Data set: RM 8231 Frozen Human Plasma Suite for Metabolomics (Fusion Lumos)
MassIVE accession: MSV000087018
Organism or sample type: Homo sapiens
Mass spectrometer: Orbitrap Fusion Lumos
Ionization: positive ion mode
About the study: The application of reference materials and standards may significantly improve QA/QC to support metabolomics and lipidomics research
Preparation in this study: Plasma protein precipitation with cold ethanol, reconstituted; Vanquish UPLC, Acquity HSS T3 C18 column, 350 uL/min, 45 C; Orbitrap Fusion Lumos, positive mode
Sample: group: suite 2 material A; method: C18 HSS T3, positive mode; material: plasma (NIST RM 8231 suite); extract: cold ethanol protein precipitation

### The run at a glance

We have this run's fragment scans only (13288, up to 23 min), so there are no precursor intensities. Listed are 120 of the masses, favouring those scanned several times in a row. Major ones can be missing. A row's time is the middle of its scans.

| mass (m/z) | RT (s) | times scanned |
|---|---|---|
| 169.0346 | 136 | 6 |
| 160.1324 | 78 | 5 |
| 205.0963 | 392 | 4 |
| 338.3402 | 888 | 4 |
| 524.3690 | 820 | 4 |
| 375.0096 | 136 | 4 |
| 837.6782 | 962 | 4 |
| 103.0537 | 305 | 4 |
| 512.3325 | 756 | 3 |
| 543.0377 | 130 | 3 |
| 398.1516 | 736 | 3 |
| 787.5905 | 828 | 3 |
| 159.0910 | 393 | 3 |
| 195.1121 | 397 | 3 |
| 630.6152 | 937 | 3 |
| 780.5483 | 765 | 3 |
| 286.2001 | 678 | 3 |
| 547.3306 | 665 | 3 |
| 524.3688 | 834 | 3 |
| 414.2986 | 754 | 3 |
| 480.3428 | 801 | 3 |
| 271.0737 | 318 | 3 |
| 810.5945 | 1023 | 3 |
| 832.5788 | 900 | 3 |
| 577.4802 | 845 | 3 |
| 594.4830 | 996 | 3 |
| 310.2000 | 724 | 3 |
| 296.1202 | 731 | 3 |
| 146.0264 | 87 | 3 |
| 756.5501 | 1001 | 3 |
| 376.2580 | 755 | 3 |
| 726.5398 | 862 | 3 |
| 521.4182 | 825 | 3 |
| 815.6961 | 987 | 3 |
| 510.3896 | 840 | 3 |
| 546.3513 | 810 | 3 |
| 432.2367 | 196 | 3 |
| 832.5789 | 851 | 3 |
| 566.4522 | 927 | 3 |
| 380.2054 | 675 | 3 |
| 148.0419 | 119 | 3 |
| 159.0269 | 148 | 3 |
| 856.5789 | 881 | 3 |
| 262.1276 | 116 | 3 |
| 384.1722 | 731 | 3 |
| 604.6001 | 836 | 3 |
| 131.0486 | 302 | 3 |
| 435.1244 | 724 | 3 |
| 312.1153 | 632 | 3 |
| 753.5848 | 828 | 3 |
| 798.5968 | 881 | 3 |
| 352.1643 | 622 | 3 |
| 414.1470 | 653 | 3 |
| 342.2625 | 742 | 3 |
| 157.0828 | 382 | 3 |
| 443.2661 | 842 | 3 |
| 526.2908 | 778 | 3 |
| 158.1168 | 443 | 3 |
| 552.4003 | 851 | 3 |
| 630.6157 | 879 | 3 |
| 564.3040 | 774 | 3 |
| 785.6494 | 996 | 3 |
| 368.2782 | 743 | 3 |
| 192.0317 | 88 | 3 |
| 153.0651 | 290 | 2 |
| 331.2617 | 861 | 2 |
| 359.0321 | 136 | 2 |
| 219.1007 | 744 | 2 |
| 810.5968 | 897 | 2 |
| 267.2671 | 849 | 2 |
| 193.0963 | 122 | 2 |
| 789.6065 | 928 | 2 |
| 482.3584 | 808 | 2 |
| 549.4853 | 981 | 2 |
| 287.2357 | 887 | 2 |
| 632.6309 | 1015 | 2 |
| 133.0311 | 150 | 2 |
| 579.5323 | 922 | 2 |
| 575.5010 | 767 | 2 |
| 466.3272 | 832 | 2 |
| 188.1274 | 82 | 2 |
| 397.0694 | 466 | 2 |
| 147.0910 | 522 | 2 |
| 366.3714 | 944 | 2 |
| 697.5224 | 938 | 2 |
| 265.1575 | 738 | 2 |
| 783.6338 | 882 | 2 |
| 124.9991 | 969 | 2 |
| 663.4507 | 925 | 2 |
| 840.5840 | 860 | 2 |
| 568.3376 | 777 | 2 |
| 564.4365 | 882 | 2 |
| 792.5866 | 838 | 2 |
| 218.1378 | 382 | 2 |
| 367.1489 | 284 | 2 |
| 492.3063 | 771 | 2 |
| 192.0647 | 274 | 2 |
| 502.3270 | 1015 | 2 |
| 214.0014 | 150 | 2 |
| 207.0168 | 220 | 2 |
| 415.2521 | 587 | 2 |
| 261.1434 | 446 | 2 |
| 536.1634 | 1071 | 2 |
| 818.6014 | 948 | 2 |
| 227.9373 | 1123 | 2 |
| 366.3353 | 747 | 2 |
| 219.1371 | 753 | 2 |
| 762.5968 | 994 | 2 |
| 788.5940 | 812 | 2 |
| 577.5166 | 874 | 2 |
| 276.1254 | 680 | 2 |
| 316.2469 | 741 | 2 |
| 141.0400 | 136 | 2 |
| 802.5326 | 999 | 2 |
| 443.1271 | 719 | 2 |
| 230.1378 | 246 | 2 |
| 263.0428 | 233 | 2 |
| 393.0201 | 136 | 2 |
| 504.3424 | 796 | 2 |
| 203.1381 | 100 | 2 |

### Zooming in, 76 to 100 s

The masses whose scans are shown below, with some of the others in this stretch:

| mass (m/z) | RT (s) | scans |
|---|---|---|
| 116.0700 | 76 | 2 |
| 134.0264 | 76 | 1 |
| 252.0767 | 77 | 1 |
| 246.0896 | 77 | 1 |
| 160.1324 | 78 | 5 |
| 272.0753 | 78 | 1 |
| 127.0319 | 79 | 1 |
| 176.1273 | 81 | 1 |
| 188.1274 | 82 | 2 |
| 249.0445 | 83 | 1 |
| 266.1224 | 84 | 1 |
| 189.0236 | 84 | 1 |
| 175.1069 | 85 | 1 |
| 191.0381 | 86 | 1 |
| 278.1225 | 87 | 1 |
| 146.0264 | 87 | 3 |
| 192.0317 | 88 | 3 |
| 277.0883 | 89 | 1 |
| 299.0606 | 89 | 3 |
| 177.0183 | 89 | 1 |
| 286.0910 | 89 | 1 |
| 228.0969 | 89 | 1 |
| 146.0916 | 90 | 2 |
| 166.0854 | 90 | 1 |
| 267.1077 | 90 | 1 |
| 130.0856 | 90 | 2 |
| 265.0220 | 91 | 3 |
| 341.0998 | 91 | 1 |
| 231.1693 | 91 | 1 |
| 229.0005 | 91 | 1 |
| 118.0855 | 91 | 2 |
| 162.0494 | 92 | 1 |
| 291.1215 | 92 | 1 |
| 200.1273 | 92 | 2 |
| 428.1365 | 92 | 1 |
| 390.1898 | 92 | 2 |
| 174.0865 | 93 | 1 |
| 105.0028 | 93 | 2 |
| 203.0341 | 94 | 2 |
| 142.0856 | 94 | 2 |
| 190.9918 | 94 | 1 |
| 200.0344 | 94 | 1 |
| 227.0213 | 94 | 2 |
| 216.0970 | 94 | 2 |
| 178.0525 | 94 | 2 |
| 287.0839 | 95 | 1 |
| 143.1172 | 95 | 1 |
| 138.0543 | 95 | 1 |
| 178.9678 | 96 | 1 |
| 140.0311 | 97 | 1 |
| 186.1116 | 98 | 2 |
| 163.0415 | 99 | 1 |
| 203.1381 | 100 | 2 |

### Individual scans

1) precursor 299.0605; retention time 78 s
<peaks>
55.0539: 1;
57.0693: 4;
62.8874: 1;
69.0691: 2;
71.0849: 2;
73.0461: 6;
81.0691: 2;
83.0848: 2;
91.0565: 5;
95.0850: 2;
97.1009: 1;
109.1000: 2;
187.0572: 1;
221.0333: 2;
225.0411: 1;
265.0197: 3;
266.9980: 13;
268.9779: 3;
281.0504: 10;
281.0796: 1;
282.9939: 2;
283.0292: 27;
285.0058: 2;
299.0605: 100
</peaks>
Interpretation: Fragments with one fitting formula: 95.0850 C7H11+, 83.0848 C6H11+, 81.0691 C6H9+, 71.0849 C5H11+, 69.0691 C5H9+, 57.0693 C4H9+, 55.0539 C4H7+.

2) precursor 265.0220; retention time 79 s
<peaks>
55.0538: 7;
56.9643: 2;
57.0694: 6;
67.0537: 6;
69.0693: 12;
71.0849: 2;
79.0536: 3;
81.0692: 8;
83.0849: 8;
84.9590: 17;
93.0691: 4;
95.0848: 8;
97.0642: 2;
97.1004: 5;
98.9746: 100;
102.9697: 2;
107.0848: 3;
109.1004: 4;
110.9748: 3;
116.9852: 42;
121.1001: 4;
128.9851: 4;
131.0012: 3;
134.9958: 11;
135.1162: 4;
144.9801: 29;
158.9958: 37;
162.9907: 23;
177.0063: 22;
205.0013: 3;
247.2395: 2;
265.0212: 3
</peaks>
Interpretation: Likely calcium adduct ion: CaC7H13O8+. A better scan would help confirm this.

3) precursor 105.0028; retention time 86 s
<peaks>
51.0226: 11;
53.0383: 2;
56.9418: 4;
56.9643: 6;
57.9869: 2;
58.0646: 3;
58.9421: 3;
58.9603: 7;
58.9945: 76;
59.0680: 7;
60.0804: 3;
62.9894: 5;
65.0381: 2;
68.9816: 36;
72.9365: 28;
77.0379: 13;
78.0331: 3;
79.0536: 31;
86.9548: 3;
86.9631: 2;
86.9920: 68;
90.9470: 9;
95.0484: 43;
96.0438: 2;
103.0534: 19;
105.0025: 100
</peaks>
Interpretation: Precursor loses H2O to 86.9920, 2 H2O to 68.9816.

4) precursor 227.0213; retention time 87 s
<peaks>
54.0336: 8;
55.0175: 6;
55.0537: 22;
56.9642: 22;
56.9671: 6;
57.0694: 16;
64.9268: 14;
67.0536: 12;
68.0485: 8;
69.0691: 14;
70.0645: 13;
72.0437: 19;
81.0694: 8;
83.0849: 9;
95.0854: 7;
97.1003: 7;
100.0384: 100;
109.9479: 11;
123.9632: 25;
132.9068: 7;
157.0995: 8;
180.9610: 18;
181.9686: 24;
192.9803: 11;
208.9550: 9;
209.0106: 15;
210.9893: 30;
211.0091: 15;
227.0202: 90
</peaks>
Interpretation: Precursor loses H2O to 209.0106. Fragments with one fitting formula: 100.0384 C4H6NO2+, 72.0437 C3H6NO+, 69.0691 C5H9+, 68.0485 C4H6N+, 67.0536 C5H7+, 57.0694 C4H9+, 55.0537 C4H7+, 55.0175 C3H3O+, 54.0336 C3H4N+.

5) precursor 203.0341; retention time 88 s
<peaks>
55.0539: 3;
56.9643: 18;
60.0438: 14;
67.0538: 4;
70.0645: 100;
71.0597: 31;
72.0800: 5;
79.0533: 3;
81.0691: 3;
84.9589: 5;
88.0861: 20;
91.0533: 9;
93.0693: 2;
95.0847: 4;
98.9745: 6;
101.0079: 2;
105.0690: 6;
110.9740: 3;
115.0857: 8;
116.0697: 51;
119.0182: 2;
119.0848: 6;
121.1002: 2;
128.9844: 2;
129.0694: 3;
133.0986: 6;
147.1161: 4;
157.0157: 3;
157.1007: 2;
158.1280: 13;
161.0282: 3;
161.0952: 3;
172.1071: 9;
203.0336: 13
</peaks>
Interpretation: Fragments with one fitting formula: 71.0597 C3H7N2+, 70.0645 C4H8N+, 60.0438 C2H6NO+.

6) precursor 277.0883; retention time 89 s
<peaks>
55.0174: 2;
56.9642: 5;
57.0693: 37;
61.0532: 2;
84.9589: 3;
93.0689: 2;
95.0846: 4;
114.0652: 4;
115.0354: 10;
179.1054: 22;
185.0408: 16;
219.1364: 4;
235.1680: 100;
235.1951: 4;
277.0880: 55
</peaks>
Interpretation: Likely formula C9H18O8 ([M+Na]+, ion C9H18NaO8+).

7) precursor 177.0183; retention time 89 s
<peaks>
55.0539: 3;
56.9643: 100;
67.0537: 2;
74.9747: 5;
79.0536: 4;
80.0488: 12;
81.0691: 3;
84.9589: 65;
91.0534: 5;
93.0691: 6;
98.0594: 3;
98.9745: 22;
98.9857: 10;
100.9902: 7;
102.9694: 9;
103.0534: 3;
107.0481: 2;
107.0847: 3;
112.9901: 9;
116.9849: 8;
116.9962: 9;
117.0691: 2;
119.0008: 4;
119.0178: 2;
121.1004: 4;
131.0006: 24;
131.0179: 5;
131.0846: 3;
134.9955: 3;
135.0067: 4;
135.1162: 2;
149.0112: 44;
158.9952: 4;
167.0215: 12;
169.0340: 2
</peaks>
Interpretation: Likely calcium adduct ion: CaC4H8N3ONa+.

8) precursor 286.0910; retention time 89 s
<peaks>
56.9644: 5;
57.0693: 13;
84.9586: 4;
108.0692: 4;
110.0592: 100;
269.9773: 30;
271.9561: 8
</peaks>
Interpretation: Tentative composition C12H16NO7+.
Ranked candidates for C12H15NO7 [M+H]+: Nc1ccc(OC2OC(C(=O)O)C(O)C(O)C2O)cc1: 0.25; Nc1ccccc1OC1OC(C(=O)O)C(O)C(O)C1O: 0.19; 6-(3-aminophenoxy)-3,4,5-trihydroxyoxane-2-carboxylic acid, Nc1cccc(OC2OC(C(=O)O)C(O)C(O)C2O)c1: 0.03; other: 0.53
Peaks: 57.0693 C4H9+; 110.0592 C6H8NO+

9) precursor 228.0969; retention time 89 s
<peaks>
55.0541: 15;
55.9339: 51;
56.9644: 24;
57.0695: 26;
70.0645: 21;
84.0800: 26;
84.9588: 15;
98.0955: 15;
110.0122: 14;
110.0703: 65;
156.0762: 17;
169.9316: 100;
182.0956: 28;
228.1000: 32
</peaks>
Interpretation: Tentative composition C9H14N3O4+. This ion alone may not settle the call.

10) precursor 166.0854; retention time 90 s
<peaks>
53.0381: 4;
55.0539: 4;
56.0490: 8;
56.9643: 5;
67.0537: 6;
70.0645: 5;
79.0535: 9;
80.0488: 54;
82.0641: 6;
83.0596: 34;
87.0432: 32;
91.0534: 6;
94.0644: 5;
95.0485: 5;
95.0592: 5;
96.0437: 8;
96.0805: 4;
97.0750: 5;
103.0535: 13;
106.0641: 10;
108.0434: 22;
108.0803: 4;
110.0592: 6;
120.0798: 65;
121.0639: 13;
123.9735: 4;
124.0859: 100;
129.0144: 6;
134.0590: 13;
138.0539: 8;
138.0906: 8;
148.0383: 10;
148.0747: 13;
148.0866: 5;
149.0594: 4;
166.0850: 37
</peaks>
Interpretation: Composition C9H12NO2+; not identified further.
Peaks: 53.0381 C4H5+; 55.0539 C4H7+; 56.0490 C3H6N+; 67.0537 C5H7+; 70.0645 C4H8N+; 79.0535 C6H7+; 80.0488 C5H6N+; 82.0641 C5H8N+; 87.0432 C4H7O2+; 91.0534 C7H7+; 94.0644 C6H8N+; 95.0485 C6H7O+; 96.0437 C5H6NO+; 96.0805 C6H10N+; 103.0535 C8H7+; 106.0641 C7H8N+; 108.0434 C6H6NO+; 110.0592 C6H8NO+; 120.0798 C8H10N+; 121.0639 C8H9O+; 134.0590 C8H8NO+; 138.0539 C7H8NO2+; 138.0906 C8H12NO+; 148.0747 C9H10NO+; 149.0594 C9H9O2+; 166.0850 precursor

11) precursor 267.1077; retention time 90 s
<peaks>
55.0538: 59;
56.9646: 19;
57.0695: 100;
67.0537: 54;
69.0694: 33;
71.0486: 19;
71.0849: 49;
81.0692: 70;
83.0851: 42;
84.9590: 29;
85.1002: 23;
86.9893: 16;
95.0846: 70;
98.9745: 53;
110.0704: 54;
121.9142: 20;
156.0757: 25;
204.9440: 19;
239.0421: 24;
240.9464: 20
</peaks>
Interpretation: Likely formula C11H14N4O4 ([M+H]+, ion C11H15N4O4+). Likely class: Carboxylic acids and derivatives.
Ranked candidates for C11H14N4O4 [M+H]+: O=C1CCC(C(=O)NC(Cc2cnc[nH]2)C(=O)O)N1: 0.10; other: 0.90
Peaks: 55.0538 C4H7+; 57.0695 C4H9+; 67.0537 C5H7+; 69.0694 C5H9+; 71.0486 C4H7O+; 71.0849 C5H11+; 81.0692 C6H9+; 83.0851 C6H11+; 95.0846 C7H11+; 110.0704 C5H8N3+; 156.0757 C6H10N3O2+

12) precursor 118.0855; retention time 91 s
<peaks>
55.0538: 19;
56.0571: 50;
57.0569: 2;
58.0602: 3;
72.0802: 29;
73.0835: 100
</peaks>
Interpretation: Composition C5H12NO2+; not identified further. Some main peaks are unassigned, so the spectrum may be mixed.

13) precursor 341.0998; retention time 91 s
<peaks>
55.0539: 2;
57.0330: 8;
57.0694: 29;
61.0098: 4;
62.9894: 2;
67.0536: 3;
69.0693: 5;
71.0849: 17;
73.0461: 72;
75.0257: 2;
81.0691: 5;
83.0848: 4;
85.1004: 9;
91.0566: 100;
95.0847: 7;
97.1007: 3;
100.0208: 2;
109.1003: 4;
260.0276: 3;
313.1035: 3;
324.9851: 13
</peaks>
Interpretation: Fragments with one fitting formula: 95.0847 C7H11+, 85.1004 C6H13+, 71.0849 C5H11+, 57.0694 C4H9+, 57.0330 C3H5O+.

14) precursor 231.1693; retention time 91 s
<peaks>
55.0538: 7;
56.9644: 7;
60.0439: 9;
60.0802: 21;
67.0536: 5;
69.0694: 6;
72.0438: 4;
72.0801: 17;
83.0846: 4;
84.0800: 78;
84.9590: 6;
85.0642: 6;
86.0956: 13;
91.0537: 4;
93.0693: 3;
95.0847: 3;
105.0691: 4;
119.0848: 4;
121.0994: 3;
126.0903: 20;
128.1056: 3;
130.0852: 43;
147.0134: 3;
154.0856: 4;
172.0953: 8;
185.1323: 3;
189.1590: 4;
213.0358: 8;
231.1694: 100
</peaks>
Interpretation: [M]+ of C11H23N2O3, probably (5-acetamido-5-carboxypentyl)-trimethylazanium, CC(=O)NC(CCCC[N+](C)(C)C)C(=O)O. Likely class: Carboxylic acids and derivatives.
Ranked candidates for C11H23N2O3 [M]+: (5-acetamido-5-carboxypentyl)-trimethylazanium, CC(=O)NC(CCCC[N+](C)(C)C)C(=O)O: 0.73; other: 0.27
Peaks: 55.0538 C4H7+; 60.0439 C2H6NO+; 60.0802 C3H10N+ protonated trimethylamine; 67.0536 C5H7+; 69.0694 C5H9+; 72.0438 C3H6NO+; 72.0801 C4H10N+; 83.0846 C6H11+; 84.0800 C5H10N+; 85.0642 C5H9O+; 86.0956 C5H12N+; 91.0537 C7H7+; 105.0691 C8H9+; 119.0848 C9H11+; 126.0903 C7H12NO+; 128.1056 C7H14NO+; 130.0852 C6H12NO2+; 154.0856 C8H12NO2+; 172.0953 C8H14NO3+; 189.1590 C9H21N2O2+; 231.1694 precursor

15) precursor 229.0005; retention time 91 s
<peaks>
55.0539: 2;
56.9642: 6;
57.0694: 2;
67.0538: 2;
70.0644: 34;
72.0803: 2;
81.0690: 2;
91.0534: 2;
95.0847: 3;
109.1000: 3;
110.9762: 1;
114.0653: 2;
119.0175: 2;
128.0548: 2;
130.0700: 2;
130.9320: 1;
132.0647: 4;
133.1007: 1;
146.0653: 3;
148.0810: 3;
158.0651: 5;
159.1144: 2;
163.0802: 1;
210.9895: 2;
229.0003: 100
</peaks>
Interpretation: No confident match or formula.

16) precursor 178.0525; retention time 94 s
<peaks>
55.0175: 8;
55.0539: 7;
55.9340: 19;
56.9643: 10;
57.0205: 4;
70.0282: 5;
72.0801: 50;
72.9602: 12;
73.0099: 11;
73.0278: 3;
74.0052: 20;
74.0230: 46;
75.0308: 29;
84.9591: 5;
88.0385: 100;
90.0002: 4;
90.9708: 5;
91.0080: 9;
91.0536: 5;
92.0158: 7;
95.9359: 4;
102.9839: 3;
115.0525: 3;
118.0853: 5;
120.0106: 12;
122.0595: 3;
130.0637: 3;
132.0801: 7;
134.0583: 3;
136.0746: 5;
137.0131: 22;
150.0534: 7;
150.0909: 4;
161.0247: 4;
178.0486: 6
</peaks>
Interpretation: Level 3: C6H11NO3S | [M+H]+ | 2-amino-3-prop-2-enylsulfinylpropanoic acid or isomer | C=CCS(=O)CC(N)C(=O)O.
Peaks: 55.0175 C3H3O+; 70.0282 C3H4NO+; 73.0099 C3H5S+; 73.0278 C3H5O2+; 74.0052 C2H4NS+; 74.0230 C2H4NO2+; 88.0385 C3H6NO2+; 90.0002 C2H4NOS+; 92.0158 C2H6NOS+; 120.0106 C3H6NO2S+; 161.0247 C6H9O3S+

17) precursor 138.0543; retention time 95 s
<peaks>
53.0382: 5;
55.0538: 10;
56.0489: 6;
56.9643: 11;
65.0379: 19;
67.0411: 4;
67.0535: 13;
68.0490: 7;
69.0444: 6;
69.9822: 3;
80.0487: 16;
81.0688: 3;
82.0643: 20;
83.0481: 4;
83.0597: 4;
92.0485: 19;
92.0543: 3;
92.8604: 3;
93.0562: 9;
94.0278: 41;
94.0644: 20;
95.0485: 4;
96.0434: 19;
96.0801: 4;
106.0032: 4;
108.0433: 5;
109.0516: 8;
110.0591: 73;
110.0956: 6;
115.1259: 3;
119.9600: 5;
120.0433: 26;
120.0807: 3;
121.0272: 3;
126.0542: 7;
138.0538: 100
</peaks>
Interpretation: Composition C7H8NO2+; not identified further.
Peaks: 53.0382 C4H5+; 55.0538 C4H7+; 56.0489 C3H6N+; 65.0379 C5H5+; 67.0535 C5H7+; 68.0490 C4H6N+; 80.0487 C5H6N+; 82.0643 C5H8N+; 83.0481 C5H7O+; 92.0485 C6H6N+; 93.0562 C6H7N+•; 94.0278 C5H4NO+; 94.0644 C6H8N+; 95.0485 C6H7O+; 96.0434 C5H6NO+; 108.0433 C6H6NO+; 109.0516 C6H7NO+•; 110.0591 C6H8NO+; 120.0433 C7H6NO+; 121.0272 C7H5O2+; 138.0538 precursor

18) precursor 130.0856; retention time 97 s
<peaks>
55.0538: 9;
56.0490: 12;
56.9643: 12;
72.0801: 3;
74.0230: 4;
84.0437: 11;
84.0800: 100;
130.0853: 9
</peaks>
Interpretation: Composition C6H12NO2+; not identified further. May be an in-source fragment.
Peaks: 55.0538 C4H7+; 56.0490 C3H6N+; 74.0230 C2H4NO2+; 84.0437 C4H6NO+; 84.0800 C5H10N+; 130.0853 precursor

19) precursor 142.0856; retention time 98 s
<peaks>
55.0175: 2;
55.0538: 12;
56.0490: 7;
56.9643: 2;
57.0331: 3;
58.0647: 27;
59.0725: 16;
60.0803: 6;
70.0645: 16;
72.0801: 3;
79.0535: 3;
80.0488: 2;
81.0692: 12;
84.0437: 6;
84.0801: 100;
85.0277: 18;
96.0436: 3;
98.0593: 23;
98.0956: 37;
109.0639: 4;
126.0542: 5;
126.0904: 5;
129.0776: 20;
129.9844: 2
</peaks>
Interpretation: Tentative composition C7H12NO2+.
Peaks: 55.0538 C4H7+; 56.0490 C3H6N+; 58.0647 C3H8N+; 60.0803 C3H10N+; 70.0645 C4H8N+; 81.0692 C6H9+; 84.0437 C4H6NO+; 84.0801 C5H10N+; 85.0277 C4H5O2+; 98.0593 C5H8NO+; 98.0956 C6H12N+; 126.0542 C6H8NO2+

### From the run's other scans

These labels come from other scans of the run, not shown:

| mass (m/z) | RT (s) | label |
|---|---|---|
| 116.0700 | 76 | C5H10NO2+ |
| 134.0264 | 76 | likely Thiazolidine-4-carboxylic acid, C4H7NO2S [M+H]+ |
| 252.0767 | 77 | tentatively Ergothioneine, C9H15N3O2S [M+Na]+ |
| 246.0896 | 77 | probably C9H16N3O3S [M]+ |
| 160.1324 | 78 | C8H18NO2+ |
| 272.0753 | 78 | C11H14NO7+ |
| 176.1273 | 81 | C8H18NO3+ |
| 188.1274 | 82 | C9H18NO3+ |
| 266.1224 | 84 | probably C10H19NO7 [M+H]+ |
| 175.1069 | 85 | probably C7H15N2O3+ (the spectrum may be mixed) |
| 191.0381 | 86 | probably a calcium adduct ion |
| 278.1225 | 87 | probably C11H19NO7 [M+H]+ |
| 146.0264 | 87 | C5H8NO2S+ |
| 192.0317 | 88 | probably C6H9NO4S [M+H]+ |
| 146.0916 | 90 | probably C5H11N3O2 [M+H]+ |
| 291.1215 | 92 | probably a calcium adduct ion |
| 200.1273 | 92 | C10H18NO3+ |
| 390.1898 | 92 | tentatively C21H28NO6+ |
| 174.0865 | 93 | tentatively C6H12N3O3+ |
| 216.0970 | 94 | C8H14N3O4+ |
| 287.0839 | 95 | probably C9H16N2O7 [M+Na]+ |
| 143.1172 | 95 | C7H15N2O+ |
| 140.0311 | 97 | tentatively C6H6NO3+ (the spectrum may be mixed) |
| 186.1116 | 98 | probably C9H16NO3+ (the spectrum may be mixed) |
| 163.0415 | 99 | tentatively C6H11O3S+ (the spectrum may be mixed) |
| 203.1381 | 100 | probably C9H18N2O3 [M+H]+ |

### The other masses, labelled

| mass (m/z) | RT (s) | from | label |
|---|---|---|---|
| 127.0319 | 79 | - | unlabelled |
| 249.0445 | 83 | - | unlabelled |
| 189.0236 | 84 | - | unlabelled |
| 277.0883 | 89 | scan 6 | probably C9H18O8 [M+Na]+ |
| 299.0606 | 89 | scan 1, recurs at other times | unlabelled (perhaps background, or a peak's tail) |
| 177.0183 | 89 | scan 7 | probably a calcium adduct ion |
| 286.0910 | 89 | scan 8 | tentatively C12H16NO7+ |
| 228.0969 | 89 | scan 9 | tentatively C9H14N3O4+ |
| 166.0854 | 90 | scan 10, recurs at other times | C9H12NO2+ (perhaps background, or a peak's tail) |
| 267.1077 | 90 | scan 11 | probably C11H14N4O4 [M+H]+ |
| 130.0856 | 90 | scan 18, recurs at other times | C6H12NO2+ (perhaps background, or a peak's tail) |
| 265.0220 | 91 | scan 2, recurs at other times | probably a calcium adduct ion (perhaps background, or a peak's tail) |
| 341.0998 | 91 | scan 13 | unlabelled |
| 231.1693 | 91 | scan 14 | likely (5-acetamido-5-carboxypentyl)-trimethylazanium, C11H23N2O3 [M]+ |
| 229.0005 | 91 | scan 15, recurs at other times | unlabelled (perhaps background, or a peak's tail) |
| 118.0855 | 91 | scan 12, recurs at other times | probably C5H12NO2+ (the spectrum may be mixed) (perhaps background, or a peak's tail) |
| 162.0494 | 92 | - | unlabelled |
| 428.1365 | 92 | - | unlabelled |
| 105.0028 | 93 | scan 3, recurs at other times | unlabelled (perhaps background, or a peak's tail) |
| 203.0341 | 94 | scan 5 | unlabelled |
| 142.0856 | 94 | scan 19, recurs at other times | tentatively C7H12NO2+ (perhaps background, or a peak's tail) |
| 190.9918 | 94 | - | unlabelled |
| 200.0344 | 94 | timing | probably [M+Na]+ of the molecule that gives 178.0525 (tentatively 2-amino-3-prop-2-enylsulfinylpropanoic acid or an isomer) |
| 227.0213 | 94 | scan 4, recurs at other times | unlabelled (perhaps background, or a peak's tail) |
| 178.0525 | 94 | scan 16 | tentatively 2-amino-3-prop-2-enylsulfinylpropanoic acid or an isomer, C6H11NO3S [M+H]+ |
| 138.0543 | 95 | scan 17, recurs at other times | C7H8NO2+ (perhaps background, or a peak's tail) |
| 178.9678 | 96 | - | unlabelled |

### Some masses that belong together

- At 94 s, 2 masses probably come from one molecule, tentatively 2-amino-3-prop-2-enylsulfinylpropanoic acid or an isomer (C6H11NO3S): 178.0525 [M+H]+ and 200.0344 [M+Na]+.